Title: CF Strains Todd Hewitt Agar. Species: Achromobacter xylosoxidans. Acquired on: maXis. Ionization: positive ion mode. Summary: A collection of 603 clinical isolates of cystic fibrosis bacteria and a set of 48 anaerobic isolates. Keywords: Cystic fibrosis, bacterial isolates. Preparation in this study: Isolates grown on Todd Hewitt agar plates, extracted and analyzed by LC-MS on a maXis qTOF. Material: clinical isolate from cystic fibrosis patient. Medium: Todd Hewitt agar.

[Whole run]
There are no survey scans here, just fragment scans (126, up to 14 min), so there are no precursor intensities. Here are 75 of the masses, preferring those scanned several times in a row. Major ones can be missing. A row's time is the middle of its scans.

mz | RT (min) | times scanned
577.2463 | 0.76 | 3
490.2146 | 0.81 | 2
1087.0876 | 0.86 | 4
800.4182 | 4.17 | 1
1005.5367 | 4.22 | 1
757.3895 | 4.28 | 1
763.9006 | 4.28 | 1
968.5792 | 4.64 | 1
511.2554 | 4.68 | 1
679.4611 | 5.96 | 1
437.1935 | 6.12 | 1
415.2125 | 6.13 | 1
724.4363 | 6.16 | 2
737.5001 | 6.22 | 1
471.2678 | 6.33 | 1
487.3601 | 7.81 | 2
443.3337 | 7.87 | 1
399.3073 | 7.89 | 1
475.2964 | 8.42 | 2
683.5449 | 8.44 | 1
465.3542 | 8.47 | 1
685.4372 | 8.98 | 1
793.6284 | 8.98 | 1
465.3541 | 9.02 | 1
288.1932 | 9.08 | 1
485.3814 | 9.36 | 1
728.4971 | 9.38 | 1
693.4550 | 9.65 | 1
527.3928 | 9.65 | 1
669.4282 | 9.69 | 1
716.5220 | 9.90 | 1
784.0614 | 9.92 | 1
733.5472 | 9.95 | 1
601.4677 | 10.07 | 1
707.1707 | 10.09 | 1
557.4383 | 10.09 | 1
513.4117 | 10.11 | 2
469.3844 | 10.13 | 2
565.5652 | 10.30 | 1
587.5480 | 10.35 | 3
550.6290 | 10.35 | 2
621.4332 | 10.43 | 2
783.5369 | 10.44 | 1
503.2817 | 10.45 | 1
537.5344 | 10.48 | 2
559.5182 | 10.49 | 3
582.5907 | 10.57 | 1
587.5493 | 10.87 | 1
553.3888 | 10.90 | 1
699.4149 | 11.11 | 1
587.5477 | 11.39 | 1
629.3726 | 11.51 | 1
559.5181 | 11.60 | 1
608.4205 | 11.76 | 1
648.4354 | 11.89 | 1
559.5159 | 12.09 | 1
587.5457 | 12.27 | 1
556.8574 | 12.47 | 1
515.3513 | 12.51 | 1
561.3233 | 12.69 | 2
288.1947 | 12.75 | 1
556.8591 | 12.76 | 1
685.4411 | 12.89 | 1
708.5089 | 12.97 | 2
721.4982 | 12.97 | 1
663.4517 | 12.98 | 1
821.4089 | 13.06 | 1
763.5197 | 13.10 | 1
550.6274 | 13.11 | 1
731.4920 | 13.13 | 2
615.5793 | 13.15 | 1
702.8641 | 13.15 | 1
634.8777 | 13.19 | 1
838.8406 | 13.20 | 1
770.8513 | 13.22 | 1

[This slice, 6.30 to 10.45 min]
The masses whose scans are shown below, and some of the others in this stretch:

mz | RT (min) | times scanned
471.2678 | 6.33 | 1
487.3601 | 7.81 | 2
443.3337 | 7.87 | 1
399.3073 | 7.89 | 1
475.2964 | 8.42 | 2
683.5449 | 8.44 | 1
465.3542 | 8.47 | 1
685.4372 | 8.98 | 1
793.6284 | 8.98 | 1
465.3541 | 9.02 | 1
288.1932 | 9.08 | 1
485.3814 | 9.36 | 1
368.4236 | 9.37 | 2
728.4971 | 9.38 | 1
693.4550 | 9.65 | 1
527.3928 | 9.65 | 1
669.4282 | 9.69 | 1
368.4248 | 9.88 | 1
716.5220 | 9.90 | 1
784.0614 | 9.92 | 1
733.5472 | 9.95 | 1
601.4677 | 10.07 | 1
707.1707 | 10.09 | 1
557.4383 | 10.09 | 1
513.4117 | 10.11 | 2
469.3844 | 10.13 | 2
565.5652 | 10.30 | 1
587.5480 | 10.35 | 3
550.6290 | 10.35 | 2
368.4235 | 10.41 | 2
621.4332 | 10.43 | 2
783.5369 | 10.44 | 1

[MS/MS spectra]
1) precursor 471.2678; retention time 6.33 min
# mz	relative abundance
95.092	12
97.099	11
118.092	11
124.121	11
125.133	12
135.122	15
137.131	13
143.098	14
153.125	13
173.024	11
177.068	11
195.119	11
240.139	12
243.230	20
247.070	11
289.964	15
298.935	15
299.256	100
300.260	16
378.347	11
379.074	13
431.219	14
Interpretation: Tentative composition C21H44O9P+. This scan alone may not settle the call.

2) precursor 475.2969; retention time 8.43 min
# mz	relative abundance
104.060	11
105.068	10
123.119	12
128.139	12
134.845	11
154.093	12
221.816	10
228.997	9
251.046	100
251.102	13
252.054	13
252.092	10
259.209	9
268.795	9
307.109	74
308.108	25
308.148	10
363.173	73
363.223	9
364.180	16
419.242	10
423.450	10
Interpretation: Ion C28H44O4P+, likely [M+H]+ of C28H43O4P; structure open. Likely class: Organic phosphoric acids and derivatives.
Ranked candidates for C28H43O4P [M+H]+: CC(C)(C)CC(C)(C)c1ccc(OP(=O)(O)Oc2ccc(C(C)(C)CC(C)(C)C)cc2)cc1 0.38 | bis(4-tert-butylphenyl) 2-ethylhexyl phosphate, CCCCC(CC)COP(=O)(Oc1ccc(C(C)(C)C)cc1)Oc1ccc(C(C)(C)C)cc1 0.11 | 2-hexyldecyl diphenyl phosphate, CCCCCCCCC(CCCCCC)COP(=O)(Oc1ccccc1)Oc1ccccc1 0.04 | bis(2,4-ditert-butylphenyl) hydrogen phosphate, CC(C)(C)c1ccc(OP(=O)(O)Oc2ccc(C(C)(C)C)cc2C(C)(C)C)c(C(C)(C)C)c1 0.04 | something else 0.43
Assigned peaks: 363.173: C20H28O4P+ | 307.109: C16H20O4P+ | 251.046: C12H12O4P+

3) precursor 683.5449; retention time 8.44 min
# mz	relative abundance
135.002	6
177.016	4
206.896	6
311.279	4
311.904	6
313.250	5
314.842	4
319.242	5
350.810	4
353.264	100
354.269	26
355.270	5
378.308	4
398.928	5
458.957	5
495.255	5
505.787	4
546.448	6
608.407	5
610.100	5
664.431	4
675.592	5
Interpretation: Composition C38H76NaO8+; not identified further. This scan alone may not settle the call.
Assigned peaks: 353.264: C19H38NaO4+ | 319.242: C24H31+

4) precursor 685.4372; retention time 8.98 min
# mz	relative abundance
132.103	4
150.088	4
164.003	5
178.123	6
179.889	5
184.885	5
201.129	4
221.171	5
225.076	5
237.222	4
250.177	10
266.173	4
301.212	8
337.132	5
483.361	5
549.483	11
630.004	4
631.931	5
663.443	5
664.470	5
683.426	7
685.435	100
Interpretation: Composition C42H63NaO4P+; not identified further. This ion alone may not settle the call.

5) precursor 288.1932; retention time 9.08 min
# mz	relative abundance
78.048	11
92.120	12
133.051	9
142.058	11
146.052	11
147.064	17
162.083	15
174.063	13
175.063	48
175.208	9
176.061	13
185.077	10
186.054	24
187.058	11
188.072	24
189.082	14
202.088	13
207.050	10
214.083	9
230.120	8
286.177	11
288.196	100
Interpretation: Composition C18H26NO2+; not identified further. This scan alone may not settle the call.

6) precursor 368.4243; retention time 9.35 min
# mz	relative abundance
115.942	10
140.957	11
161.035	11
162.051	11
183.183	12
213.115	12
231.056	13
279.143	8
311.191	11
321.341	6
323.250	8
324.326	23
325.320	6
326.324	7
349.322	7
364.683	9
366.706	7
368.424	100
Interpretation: Tentative composition C25H54N+. This scan alone may not settle the call. Much of the strong signal is not assigned to this ion.

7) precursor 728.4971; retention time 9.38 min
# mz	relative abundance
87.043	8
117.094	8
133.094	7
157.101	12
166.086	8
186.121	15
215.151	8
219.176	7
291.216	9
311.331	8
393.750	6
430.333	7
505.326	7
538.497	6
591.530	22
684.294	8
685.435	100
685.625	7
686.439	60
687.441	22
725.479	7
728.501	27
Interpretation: By mass alone: 157.101 C12H13+, 87.043 C4H7O2+.

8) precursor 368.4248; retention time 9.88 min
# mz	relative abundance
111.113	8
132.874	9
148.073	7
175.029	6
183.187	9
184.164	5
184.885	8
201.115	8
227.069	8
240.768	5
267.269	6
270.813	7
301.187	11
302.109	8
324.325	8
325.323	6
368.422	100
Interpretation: Tentative composition C25H54N+. This scan alone may not settle the call.

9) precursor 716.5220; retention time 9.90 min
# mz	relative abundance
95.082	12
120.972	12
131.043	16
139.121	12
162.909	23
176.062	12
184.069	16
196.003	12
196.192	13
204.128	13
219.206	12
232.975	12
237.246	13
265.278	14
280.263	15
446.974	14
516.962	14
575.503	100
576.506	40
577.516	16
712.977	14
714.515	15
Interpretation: Composition C39H75NO8P+; not identified further.

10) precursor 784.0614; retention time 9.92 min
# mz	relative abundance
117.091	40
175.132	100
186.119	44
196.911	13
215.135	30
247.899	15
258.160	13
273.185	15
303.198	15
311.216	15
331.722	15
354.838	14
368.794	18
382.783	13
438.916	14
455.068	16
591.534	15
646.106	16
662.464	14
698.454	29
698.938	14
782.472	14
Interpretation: By mass alone: 117.091 C6H13O2+.

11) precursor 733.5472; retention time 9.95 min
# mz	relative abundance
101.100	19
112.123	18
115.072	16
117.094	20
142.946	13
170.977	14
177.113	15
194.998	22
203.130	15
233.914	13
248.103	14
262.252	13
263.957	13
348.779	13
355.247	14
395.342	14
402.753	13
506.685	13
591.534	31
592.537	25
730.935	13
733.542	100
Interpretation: Tentative composition C39H78N2O8P+. This ion alone may not settle the call.

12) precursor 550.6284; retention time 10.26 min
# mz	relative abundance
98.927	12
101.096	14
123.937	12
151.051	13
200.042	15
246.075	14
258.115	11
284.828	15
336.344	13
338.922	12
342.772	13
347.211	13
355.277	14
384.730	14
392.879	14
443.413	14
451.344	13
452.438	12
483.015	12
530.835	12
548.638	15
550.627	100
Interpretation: Tentative composition C38H80N+. Much of the strong signal is not assigned to this ion.

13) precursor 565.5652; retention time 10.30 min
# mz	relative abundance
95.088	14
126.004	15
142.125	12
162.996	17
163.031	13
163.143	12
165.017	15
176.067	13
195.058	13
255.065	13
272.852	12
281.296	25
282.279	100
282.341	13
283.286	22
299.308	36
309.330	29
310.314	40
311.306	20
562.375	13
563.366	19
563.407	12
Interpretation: Composition C36H73N2O2+; not identified further. This scan alone may not settle the call. Much of the strong signal is not assigned to this ion.

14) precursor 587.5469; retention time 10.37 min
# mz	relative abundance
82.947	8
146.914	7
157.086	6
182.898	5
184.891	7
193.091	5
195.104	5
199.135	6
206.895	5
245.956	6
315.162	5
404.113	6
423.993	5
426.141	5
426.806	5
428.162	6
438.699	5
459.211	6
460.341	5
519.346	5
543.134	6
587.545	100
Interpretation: Tentative composition C36H72N2NaO2+. This ion alone may not settle the call.

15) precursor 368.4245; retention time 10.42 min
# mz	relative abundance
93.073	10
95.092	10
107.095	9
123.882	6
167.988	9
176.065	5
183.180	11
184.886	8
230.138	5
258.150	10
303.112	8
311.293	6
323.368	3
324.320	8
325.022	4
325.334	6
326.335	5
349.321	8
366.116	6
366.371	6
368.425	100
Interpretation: Composition C25H54N+; not identified further. This scan alone may not settle the call.

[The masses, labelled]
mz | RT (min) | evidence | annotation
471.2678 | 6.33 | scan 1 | tentatively C21H44O9P+
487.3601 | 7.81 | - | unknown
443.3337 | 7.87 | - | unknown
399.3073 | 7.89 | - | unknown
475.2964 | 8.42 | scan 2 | probably C28H43O4P [M+H]+
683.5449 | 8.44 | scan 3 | probably C38H76NaO8+
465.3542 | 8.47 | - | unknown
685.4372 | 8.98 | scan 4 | probably C42H63NaO4P+
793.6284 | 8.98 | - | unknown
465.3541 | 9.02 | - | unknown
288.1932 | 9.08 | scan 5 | probably C18H26NO2+
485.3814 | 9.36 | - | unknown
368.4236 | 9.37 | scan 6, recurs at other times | tentatively C25H54N+ (the spectrum may be mixed) (perhaps background, or a peak's tail)
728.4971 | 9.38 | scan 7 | unknown
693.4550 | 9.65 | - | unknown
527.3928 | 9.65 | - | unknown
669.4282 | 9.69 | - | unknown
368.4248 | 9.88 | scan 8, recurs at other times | tentatively C25H54N+ (perhaps background, or a peak's tail)
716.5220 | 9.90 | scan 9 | probably C39H75NO8P+
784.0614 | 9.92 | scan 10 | unknown
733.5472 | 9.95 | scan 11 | tentatively C39H78N2O8P+
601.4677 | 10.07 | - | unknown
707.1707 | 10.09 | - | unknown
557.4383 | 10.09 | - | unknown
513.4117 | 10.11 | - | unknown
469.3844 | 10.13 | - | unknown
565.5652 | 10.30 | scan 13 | probably C36H73N2O2+ (the spectrum may be mixed)
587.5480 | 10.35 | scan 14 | tentatively C36H72N2NaO2+
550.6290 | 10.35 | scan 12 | tentatively C38H80N+ (the spectrum may be mixed)
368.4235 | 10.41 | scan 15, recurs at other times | probably C25H54N+ (perhaps background, or a peak's tail)
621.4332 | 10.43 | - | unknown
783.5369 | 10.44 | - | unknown